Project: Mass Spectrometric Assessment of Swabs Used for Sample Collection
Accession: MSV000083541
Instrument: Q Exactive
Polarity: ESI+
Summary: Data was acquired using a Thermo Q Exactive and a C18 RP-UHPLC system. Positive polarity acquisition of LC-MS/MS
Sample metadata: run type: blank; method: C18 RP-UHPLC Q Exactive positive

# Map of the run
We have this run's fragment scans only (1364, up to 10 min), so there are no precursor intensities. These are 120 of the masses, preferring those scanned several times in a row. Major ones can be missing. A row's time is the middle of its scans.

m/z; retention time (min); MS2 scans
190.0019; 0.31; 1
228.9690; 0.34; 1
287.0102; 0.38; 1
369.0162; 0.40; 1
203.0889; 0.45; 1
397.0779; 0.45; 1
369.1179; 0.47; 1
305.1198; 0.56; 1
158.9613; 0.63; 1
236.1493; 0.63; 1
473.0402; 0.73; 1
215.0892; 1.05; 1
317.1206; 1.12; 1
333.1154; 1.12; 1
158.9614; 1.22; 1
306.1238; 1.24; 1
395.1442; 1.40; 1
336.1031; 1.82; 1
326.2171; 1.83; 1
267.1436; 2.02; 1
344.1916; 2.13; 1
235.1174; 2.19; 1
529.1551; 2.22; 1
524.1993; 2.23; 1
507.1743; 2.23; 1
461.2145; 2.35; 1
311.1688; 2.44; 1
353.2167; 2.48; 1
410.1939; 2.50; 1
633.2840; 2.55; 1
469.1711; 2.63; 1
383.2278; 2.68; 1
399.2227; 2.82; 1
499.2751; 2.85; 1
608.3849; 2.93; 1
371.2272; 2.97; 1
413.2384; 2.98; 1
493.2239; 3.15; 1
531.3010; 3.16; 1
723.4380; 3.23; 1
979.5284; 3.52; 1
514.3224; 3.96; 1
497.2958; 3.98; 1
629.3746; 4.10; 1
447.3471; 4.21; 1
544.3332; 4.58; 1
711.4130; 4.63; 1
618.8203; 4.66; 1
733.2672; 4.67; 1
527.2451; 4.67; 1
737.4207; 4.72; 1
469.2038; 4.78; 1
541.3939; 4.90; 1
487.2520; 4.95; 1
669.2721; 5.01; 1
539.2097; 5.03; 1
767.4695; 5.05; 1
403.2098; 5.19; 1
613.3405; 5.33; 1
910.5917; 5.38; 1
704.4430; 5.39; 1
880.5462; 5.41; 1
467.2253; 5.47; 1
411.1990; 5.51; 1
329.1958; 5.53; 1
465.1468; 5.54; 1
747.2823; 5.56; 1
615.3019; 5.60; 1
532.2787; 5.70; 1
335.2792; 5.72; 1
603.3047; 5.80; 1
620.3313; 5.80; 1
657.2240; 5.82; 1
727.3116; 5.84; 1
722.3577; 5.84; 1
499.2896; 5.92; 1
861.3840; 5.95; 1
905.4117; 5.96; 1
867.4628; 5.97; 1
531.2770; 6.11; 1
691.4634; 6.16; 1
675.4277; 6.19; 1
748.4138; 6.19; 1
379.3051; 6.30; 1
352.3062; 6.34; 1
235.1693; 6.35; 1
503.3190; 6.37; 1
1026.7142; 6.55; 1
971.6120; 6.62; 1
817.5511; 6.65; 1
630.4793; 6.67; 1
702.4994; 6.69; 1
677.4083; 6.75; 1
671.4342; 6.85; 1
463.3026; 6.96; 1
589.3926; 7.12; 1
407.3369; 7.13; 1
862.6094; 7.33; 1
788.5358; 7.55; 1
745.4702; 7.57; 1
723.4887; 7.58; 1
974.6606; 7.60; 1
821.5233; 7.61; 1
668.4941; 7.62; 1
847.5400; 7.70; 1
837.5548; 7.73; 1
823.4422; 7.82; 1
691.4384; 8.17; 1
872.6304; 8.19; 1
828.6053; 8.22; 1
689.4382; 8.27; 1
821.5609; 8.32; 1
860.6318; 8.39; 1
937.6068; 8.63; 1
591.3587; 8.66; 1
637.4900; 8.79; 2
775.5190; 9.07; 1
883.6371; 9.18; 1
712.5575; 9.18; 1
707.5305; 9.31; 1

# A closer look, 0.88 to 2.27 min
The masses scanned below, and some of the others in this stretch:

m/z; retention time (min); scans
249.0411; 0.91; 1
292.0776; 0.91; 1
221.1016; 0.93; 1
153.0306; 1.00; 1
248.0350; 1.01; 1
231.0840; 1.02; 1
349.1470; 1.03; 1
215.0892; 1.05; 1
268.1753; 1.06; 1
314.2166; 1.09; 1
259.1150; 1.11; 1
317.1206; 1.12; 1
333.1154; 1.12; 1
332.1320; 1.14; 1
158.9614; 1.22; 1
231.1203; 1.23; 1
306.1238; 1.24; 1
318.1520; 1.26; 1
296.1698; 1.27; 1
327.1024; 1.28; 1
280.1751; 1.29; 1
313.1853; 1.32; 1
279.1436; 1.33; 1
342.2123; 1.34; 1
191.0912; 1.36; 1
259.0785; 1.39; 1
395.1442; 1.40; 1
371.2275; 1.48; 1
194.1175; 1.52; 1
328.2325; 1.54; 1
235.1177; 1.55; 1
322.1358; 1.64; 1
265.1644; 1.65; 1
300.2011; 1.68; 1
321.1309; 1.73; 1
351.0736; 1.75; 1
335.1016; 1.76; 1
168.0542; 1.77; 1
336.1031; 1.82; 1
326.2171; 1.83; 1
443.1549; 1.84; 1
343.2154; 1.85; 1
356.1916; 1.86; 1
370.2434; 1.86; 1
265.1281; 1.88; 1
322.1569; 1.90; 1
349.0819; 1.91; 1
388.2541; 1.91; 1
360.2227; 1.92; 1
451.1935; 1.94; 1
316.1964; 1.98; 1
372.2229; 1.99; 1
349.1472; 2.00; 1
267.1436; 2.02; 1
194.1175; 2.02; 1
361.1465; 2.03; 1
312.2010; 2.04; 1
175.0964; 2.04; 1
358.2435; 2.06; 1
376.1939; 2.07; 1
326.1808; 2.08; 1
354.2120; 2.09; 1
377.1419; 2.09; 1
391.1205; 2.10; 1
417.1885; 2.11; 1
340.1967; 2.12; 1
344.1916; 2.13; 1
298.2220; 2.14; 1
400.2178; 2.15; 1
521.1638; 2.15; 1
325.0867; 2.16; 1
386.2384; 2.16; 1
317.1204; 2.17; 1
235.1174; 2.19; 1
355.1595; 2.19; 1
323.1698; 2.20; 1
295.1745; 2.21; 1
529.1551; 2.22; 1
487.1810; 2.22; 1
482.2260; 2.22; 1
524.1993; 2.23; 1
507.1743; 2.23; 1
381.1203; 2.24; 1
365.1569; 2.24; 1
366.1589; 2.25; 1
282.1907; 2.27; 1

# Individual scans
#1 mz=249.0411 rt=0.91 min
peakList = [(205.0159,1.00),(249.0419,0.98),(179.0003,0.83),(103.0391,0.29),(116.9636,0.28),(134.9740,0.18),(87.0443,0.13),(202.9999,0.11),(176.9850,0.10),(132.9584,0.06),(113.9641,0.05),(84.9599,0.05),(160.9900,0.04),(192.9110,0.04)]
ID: Reads as iron adduct ion (FeC8H17O5+). (p = 0.65)

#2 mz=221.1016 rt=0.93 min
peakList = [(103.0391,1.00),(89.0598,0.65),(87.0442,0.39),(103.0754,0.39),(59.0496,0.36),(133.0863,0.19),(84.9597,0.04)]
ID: C9H17O6+; most likely C9H16O6 as [M+H]+. No structure assigned. (p = 0.76).
Annotated peaks: 59.0496: C3H7O+; 87.0442: C4H7O2+; 89.0598: C4H9O2+; 103.0391: C4H7O3+; 103.0754: C5H11O2+

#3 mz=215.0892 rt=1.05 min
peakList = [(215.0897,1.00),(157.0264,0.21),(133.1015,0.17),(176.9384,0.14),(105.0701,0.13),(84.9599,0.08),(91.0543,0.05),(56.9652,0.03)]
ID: By mass alone: 105.0701 C8H9+, 91.0543 C7H7+.

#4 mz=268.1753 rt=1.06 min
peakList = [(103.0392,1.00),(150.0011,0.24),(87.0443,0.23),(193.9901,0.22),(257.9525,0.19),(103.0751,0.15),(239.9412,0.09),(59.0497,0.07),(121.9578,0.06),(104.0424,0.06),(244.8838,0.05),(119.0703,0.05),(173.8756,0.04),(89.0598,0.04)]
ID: C11H26NO6+; most likely C11H22O6 as [M+NH4]+. No structure assigned. (p = 0.93).
Annotated peaks: 59.0497: C3H7O+; 87.0443: C4H7O2+; 89.0598: C4H9O2+; 103.0392: C4H7O3+; 103.0751: C5H11O2+; 119.0703: C5H11O3+

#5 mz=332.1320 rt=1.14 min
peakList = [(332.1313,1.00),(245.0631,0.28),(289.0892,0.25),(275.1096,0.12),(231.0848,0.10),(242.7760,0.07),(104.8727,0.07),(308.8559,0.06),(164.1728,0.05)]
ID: Ranked ion formulas (unconfirmed): C18H22NO3S+, score 0.21; C12H23NNaO8+, score 0.13.

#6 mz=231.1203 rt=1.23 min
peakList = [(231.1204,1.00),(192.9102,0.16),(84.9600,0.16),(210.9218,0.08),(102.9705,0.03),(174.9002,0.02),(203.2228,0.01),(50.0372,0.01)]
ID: Reads as inorganic or metal-containing ion. (p = 0.80)

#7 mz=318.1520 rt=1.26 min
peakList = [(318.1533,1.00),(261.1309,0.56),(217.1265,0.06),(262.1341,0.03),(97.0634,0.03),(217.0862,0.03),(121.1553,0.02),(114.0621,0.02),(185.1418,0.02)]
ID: C12H25NNaO7+; most likely C12H25NO7 as [M+Na]+. No structure assigned. This ion alone may not settle the call. (p = 0.93).
Annotated peaks: 97.0634: C4H10NaO+; 261.1309: C10H22NaO6+ loss of C2H3NO; 318.1533: precursor

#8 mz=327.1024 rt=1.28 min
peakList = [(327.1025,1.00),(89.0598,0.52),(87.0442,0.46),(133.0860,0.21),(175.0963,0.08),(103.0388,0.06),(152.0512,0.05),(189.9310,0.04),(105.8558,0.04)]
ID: By mass alone: 103.0388 C4H7O3+, 89.0598 C4H9O2+, 87.0442 C4H7O2+.

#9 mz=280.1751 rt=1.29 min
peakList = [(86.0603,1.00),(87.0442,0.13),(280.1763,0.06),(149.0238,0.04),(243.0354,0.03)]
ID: Ion formula probably C12H26NO6+. (p = 0.70).
Annotated peaks: 86.0603: C4H8NO+; 87.0442: C4H7O2+; 280.1763: precursor
Candidates for C12H25NO6 [M+H]+, with the chance of each: NCCCC(=O)OCCOCCOCCOCCO, p=0.07; 4-[2-[2-[2-(2-hydroxyethoxy)ethoxy]ethoxy]ethoxy]butanamide, NC(=O)CCCOCCOCCOCCOCCO, p=0.04; not listed, p=0.89

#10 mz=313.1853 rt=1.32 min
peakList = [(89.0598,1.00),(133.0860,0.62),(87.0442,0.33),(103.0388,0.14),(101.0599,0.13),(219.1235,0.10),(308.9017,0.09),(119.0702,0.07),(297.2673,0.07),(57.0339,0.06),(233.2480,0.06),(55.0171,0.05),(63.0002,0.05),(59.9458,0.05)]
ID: C13H29O8+; most likely C13H28O8 as [M+H]+. No structure assigned. (p = 0.96).
Annotated peaks: 55.0171: C3H3O+; 57.0339: C3H5O+; 87.0442: C4H7O2+; 89.0598: C4H9O2+; 101.0599: C5H9O2+; 103.0388: C4H7O3+; 119.0702: C5H11O3+; 219.1235: C10H19O5+

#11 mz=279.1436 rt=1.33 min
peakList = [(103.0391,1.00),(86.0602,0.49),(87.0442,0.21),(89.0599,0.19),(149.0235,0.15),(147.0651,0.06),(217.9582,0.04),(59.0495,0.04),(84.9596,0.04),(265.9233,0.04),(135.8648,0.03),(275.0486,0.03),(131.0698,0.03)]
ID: Ion formula probably C12H23O7+. (p = 0.50).
Annotated peaks: 59.0495: C3H7O+; 87.0442: C4H7O2+; 89.0599: C4H9O2+; 103.0391: C4H7O3+; 147.0651: C6H11O4+; 149.0235: C8H5O3+
Candidates for C12H22O7 [M+H]+, with the chance of each: 1,4,7,10,13,16-hexaoxacyclooctadecan-2-one, O=C1COCCOCCOCCOCCOCCO1, p=0.43; not listed, p=0.57

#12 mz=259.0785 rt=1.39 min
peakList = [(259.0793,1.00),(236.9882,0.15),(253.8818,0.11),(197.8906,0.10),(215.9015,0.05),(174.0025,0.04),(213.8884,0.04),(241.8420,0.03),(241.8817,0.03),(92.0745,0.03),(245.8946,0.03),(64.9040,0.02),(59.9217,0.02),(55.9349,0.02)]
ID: Ion formula probably C9H16NaO7+. This ion alone may not settle the call.

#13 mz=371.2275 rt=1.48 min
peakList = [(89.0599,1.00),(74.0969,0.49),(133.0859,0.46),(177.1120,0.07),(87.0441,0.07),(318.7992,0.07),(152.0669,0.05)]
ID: Likely Octaethylene glycol, OCCOCCOCCOCCOCCOCCOCCOCCO (C16H34O9, [M+H]+). (p = 0.75).
Annotated peaks: 87.0441: C4H7O2+; 89.0599: C4H9O2+
Candidates for C16H34O9 [M+H]+, with the chance of each: Octaethylene glycol, OCCOCCOCCOCCOCCOCCOCCOCCO, p=0.75; not listed, p=0.25

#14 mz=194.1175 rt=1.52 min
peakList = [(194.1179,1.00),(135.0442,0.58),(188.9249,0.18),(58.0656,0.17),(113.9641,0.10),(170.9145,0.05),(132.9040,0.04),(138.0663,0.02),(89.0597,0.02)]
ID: C11H16NO2+; most likely C11H16NO2 as [M]+. No structure assigned. (p = 0.83).
Annotated peaks: 58.0656: C3H8N+; 135.0442: C8H7O2+ loss of C3H9N; 194.1179: precursor
Candidates for C11H16NO2 [M]+, with the chance of each: (4-carboxyphenyl)methyl-trimethylazanium, C[N+](C)(C)Cc1ccc(C(=O)O)cc1, p=0.50; (3-carboxyphenyl)methyl-trimethylazanium, C[N+](C)(C)Cc1cccc(C(=O)O)c1, p=0.03; not listed, p=0.47

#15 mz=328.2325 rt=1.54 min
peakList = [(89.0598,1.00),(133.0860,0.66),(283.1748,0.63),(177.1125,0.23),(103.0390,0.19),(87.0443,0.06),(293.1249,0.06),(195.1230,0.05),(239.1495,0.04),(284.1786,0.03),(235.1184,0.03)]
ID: Tentatively CCOCCOCCOCCOCCOCCOCCO (C14H30O7, [M+NH4]+). (p = 0.62).
Annotated peaks: 87.0443: C4H7O2+; 89.0598: C4H9O2+; 103.0390: C4H7O3+; 195.1230: C8H19O5+; 239.1495: C10H23O6+ loss of C4H11NO; 283.1748: C12H27O7+ loss of C2H7N
Candidates for C14H30O7 [M+NH4]+, with the chance of each: CCOCCOCCOCCOCCOCCOCCO, p=0.62; not listed, p=0.38

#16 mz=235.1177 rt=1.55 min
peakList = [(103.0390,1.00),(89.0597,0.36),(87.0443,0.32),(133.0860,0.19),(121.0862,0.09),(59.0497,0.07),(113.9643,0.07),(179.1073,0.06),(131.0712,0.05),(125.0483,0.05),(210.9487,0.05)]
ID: C10H19O6+; most likely C10H18O6 as [M+H]+. No structure assigned. (p = 0.71).
Annotated peaks: 59.0497: C3H7O+; 87.0443: C4H7O2+; 89.0597: C4H9O2+; 103.0390: C4H7O3+; 121.0862: C5H13O3+; 131.0712: C6H11O3+
Candidates, with the chance of each: O=C1COCCOCCOCCOCCO1 as [M+H]+ (in silico), p=0.12; O=C(CO)OCCOCCOCCOCCO as [M+H-H2O]+, p=0.05; not listed, p=0.83

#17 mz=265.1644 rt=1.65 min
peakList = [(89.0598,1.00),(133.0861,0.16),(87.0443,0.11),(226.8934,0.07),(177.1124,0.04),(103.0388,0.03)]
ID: Ion formula probably C12H25O6+. (p = 0.51).
Annotated peaks: 87.0443: C4H7O2+; 89.0598: C4H9O2+

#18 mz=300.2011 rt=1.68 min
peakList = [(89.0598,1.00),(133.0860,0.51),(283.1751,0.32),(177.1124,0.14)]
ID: [M+NH4]+ of C12H26O7: Hexaethylene glycol, OCCOCCOCCOCCOCCOCCO. (p = 0.95). Likely class: Organooxygen compounds.
Annotated peaks: 89.0598: C4H9O2+; 283.1751: C12H27O7+ loss of NH3
Candidates for C12H26O7 [M+NH4]+, with the chance of each: Hexaethylene glycol, OCCOCCOCCOCCOCCOCCO, p=0.95; not listed, p=0.05

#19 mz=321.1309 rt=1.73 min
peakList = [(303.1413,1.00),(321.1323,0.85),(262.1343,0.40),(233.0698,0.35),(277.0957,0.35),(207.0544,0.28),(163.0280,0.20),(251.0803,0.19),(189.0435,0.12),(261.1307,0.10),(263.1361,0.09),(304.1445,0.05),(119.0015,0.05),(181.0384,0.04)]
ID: Appears at about the same time as scan 18, and together they fit one molecule, C12H26O7, as [M+NH4]+ there and [M+K]+ here. That would make the ion C12H26KO7+.

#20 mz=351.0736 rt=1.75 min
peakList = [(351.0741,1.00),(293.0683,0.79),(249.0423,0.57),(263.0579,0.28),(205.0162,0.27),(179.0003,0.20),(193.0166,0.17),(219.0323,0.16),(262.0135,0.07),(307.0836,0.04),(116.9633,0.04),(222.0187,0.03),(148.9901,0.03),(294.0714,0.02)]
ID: Reads as iron adduct ion (FeC12H23O8+). (p = 0.72)

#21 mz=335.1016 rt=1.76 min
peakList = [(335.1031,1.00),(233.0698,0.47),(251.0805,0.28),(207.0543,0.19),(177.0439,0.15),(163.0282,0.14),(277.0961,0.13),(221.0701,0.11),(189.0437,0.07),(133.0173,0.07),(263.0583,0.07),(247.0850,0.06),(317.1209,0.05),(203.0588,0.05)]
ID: Reads as metal adduct ion. (p = 0.61)

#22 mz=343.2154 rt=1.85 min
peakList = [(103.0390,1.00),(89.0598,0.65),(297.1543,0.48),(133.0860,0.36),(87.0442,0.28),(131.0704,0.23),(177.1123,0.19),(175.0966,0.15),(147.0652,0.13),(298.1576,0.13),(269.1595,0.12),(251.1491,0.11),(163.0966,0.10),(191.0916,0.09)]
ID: Ion formula probably C14H32NO8+. What was isolated is the M+1 isotope of that ion. (p = 0.72)

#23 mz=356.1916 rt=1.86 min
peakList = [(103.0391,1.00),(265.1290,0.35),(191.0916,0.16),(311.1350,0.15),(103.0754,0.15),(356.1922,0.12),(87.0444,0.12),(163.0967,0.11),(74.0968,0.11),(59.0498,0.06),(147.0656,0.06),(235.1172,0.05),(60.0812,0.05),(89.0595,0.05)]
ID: Tentatively CCOC(=O)COCCOCCOCCOCCOCC(=O)O (C14H26O9, [M+NH4]+). (p = 0.69).
Annotated peaks: 59.0498: C3H7O+; 87.0444: C4H7O2+; 89.0595: C4H9O2+; 103.0391: C4H7O3+; 103.0754: C5H11O2+; 147.0656: C6H11O4+; 163.0967: C7H15O4+; 191.0916: C8H15O5+; 235.1172: C10H19O6+; 265.1290: C11H21O7+ loss of C3H9NO2; 311.1350: C12H23O9+ loss of C2H7N; 356.1922: precursor
Candidates for C14H26O9 [M+NH4]+, with the chance of each: CCOC(=O)COCCOCCOCCOCCOCC(=O)O, p=0.69; not listed, p=0.31

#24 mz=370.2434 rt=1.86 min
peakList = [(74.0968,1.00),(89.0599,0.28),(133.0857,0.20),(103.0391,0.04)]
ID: Ion formula probably C16H36NO8+. This ion alone may not settle the call. (p = 0.87).
Annotated peaks: 74.0968: C4H12N+; 89.0599: C4H9O2+

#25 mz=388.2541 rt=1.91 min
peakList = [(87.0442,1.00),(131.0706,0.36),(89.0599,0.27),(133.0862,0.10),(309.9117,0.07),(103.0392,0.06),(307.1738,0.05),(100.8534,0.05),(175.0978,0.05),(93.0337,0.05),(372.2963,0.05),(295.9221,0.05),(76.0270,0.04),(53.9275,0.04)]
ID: Tentatively Octaethylene glycol, OCCOCCOCCOCCOCCOCCOCCOCCO (C16H34O9, [M+NH4]+). (p = 0.63).
Annotated peaks: 87.0442: C4H7O2+; 89.0599: C4H9O2+; 93.0337: C6H5O+; 103.0392: C4H7O3+; 131.0706: C6H11O3+
Candidates for C16H34O9 [M+NH4]+, with the chance of each: Octaethylene glycol, OCCOCCOCCOCCOCCOCCOCCOCCO, p=0.63; not listed, p=0.37

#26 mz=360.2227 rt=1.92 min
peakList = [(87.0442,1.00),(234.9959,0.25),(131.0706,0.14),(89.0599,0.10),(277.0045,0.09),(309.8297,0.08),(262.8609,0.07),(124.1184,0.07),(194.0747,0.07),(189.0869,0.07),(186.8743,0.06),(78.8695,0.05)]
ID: Ion formula probably C14H34NO9+. This ion alone may not settle the call. (p = 0.56).
Annotated peaks: 87.0442: C4H7O2+; 89.0599: C4H9O2+; 131.0706: C6H11O3+

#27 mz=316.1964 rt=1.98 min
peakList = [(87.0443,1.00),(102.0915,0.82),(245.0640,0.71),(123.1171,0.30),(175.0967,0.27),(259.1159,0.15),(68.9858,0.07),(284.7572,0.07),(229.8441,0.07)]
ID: Composition C12H30NO8+; not identified further. This ion alone may not settle the call. (p = 0.91).
Annotated peaks: 87.0443: C4H7O2+; 102.0915: C5H12NO+; 123.1171: C9H15+

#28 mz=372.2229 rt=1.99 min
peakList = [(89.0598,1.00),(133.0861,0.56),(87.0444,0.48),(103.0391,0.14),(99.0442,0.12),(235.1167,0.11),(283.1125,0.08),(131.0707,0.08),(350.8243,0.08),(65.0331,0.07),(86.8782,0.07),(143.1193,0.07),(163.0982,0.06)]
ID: C15H34NO9+; most likely C15H30O9 as [M+NH4]+. No structure assigned. (p = 0.90).
Annotated peaks: 87.0444: C4H7O2+; 89.0598: C4H9O2+; 99.0442: C5H7O2+; 103.0391: C4H7O3+; 131.0707: C6H11O3+
Candidates for C15H30O9 [M+NH4]+, with the chance of each: O=C(O)CCOCCOCCOCCOCCOCCOCCO, p=0.23; COC(=O)COCCOCCOCCOCCOCCOCCO, p=0.10; not listed, p=0.67

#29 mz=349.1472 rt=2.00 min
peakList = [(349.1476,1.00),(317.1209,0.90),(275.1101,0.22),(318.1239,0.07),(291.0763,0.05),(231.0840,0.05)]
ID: C13H26NaO9+; most likely C13H26O9 as [M+Na]+. No structure assigned. (p = 0.80).
Annotated peaks: 231.0840: C8H16NaO6+; 275.1101: C10H20NaO7+ loss of C3H6O2; 317.1209: C12H22NaO8+ loss of CH4O; 349.1476: precursor

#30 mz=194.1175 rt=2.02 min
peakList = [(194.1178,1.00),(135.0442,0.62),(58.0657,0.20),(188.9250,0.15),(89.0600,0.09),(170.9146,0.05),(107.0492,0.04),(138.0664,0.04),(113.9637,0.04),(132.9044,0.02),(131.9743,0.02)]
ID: C11H16NO2+; most likely C11H16NO2 as [M]+. No structure assigned. (p = 0.82).
Annotated peaks: 58.0657: C3H8N+; 107.0492: C7H7O+ loss of C4H9NO; 135.0442: C8H7O2+ loss of C3H9N; 194.1178: precursor
Candidates for C11H16NO2 [M]+, with the chance of each: (4-carboxyphenyl)methyl-trimethylazanium, C[N+](C)(C)Cc1ccc(C(=O)O)cc1, p=0.50; (3-carboxyphenyl)methyl-trimethylazanium, C[N+](C)(C)Cc1cccc(C(=O)O)c1, p=0.03; not listed, p=0.47

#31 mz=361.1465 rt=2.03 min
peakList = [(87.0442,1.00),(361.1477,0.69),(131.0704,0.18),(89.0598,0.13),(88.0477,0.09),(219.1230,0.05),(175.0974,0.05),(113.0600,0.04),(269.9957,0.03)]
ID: Ion formula probably C14H26NaO9+. (p = 0.60).
Annotated peaks: 87.0442: C4H7O2+; 89.0598: C4H9O2+; 131.0704: C6H11O3+; 175.0974: C8H15O4+; 219.1230: C10H19O5+; 361.1477: precursor
Candidates for C14H26O9 [M+Na]+, with the chance of each: CC(=O)OCCOCCOCCOCCOCCOCC(=O)O, p=0.48; not listed, p=0.52

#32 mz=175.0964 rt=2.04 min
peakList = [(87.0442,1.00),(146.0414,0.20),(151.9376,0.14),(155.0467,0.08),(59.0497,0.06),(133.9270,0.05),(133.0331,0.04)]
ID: C8H15O4+; most likely C8H14O4 as [M+H]+. No structure assigned. (p = 0.92).
Annotated peaks: 59.0497: C3H7O+; 87.0442: C4H7O2+ loss of C4H8O2
Candidates for C8H14O4 [M+H]+, with the chance of each: Fructone, CCOC(=O)CC1(C)OCCO1, p=0.25; 1,4-dioxan-2-yl 2-methylpropanoate, CC(C)C(=O)OC1COCCO1, p=0.03; not listed, p=0.72

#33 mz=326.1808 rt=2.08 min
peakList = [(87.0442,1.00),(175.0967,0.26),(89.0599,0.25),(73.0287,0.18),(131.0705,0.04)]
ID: Composition C13H28NO8+; not identified further. (p = 0.98). Likely class: Carboxylic acids and derivatives.
Annotated peaks: 73.0287: C3H5O2+; 87.0442: C4H7O2+; 89.0599: C4H9O2+; 131.0705: C6H11O3+; 175.0967: C8H15O4+

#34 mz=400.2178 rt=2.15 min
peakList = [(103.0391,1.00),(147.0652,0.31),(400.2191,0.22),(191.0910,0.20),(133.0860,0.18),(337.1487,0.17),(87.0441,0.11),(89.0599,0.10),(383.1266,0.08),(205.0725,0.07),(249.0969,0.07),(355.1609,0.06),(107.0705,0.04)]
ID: C16H34NO10+; most likely C16H30O10 as [M+NH4]+. No structure assigned. (p = 0.82).
Annotated peaks: 87.0441: C4H7O2+; 89.0599: C4H9O2+; 103.0391: C4H7O3+; 107.0705: C4H11O3+; 147.0652: C6H11O4+; 191.0910: C8H15O5+; 337.1487: C14H25O9+; 355.1609: C14H27O10+ loss of C2H7N; 400.2191: precursor

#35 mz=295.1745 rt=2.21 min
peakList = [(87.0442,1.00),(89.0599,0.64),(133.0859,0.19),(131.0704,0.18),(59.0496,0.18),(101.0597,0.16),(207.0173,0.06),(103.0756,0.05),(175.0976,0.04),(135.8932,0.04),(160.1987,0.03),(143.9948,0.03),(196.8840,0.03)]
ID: C13H27O7+; most likely C13H26O7 as [M+H]+. No structure assigned. (p = 0.72).
Annotated peaks: 59.0496: C3H7O+; 87.0442: C4H7O2+; 89.0599: C4H9O2+; 101.0597: C5H9O2+; 103.0756: C5H11O2+; 131.0704: C6H11O3+
Candidates for C13H26O7 [M+H]+, with the chance of each: COCCOCCOCCOCCOCCC(=O)OC, p=0.18; not listed, p=0.82

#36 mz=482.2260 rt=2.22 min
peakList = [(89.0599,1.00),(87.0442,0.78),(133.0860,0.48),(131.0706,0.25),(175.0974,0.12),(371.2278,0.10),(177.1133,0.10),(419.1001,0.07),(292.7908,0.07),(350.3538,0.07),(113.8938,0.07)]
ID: By mass alone: 131.0706 C6H11O3+, 89.0599 C4H9O2+, 87.0442 C4H7O2+.

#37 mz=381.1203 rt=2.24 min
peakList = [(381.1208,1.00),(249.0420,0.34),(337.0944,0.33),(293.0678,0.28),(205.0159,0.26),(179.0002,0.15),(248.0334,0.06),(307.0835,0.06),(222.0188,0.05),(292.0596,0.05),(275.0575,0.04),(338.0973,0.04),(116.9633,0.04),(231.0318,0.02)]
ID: Ranked ion formulas (unconfirmed): C13H28NaO7P2+, score 0.11.

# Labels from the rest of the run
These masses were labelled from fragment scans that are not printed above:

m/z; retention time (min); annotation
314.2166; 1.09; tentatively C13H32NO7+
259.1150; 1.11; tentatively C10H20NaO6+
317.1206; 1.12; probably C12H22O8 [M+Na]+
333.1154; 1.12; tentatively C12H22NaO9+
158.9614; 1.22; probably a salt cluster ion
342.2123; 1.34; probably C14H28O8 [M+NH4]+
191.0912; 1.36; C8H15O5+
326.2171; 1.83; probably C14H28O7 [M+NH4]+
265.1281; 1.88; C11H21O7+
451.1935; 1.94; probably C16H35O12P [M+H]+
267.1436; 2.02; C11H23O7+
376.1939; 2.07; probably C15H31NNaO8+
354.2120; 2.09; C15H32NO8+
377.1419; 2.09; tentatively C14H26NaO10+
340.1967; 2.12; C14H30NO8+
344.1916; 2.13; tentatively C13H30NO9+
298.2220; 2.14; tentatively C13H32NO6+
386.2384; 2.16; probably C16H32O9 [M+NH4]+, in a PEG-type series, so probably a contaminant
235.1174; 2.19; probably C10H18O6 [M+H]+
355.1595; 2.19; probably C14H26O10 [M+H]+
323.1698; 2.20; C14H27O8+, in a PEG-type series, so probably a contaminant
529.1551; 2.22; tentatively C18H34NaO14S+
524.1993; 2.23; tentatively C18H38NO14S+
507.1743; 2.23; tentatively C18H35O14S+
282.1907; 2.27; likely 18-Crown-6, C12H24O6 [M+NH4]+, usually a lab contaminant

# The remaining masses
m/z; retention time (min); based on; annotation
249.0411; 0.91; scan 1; probably an iron adduct ion
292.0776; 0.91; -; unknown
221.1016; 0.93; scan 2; probably C9H16O6 [M+H]+
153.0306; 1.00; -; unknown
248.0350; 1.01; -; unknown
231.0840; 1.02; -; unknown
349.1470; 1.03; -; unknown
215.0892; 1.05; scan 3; unknown
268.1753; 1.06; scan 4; probably C11H22O6 [M+NH4]+
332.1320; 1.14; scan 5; unknown
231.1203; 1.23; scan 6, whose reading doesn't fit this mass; unknown
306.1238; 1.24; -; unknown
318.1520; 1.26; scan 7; probably C12H25NO7 [M+Na]+
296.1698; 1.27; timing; probably [M+H]+ of the molecule that gives 318.1520 (C12H25NO7)
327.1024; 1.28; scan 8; unknown
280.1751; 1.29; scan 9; tentatively C12H26NO6+
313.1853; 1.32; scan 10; probably C13H28O8 [M+H]+
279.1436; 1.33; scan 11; tentatively C12H23O7+
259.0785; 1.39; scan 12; tentatively C9H16NaO7+
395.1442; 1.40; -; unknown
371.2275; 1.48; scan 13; likely Octaethylene glycol, C16H34O9 [M+H]+, usually a lab contaminant
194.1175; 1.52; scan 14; probably C11H16NO2 [M]+
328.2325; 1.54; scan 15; tentatively CCOCCOCCOCCOCCOCCOCCO, C14H30O7 [M+NH4]+, usually a lab contaminant
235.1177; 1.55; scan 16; probably C10H18O6 [M+H]+
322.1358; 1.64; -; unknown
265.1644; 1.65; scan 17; tentatively C12H25O6+
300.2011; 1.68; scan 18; Hexaethylene glycol, C12H26O7 [M+NH4]+, usually a lab contaminant
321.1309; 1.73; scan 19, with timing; probably [M+K]+ of the molecule that gives 300.2011 (Hexaethylene glycol), usually a lab contaminant
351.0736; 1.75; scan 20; probably an iron adduct ion
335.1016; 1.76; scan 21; probably a metal adduct ion
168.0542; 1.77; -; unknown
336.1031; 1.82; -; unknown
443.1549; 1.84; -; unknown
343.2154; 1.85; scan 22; perhaps an isotope peak of C14H32NO8+
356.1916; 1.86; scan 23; tentatively CCOC(=O)COCCOCCOCCOCCOCC(=O)O, C14H26O9 [M+NH4]+, usually a lab contaminant
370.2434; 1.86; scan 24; tentatively C16H36NO8+
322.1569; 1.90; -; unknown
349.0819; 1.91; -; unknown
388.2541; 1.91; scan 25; tentatively Octaethylene glycol, C16H34O9 [M+NH4]+, usually a lab contaminant
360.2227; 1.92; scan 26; tentatively C14H34NO9+
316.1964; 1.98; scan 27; probably C12H30NO8+
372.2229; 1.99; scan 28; probably C15H30O9 [M+NH4]+
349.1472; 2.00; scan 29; probably C13H26O9 [M+Na]+
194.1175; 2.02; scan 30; probably C11H16NO2 [M]+
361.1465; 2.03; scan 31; tentatively C14H26NaO9+
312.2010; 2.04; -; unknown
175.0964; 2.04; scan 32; probably C8H14O4 [M+H]+
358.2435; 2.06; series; likely a PEG-type polymer or detergent, in a series with steps of C2H4O
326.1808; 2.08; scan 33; C13H28NO8+
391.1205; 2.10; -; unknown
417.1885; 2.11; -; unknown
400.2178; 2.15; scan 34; probably C16H30O10 [M+NH4]+
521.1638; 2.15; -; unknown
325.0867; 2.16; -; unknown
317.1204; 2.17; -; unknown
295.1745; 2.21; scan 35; probably C13H26O7 [M+H]+
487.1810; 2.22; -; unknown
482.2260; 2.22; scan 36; unknown
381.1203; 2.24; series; likely a PEG-type polymer or detergent, in a series with steps of C2H4O
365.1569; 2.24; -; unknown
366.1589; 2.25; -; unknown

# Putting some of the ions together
- At 1.26 min, 2 masses probably come from one molecule, C12H25NO7: 318.1520 [M+Na]+ and 296.1698 [M+H]+.
- At 1.68 min, 2 masses probably come from one molecule, Hexaethylene glycol (C12H26O7), usually a lab contaminant: 300.2011 [M+NH4]+ and 321.1309 [M+K]+.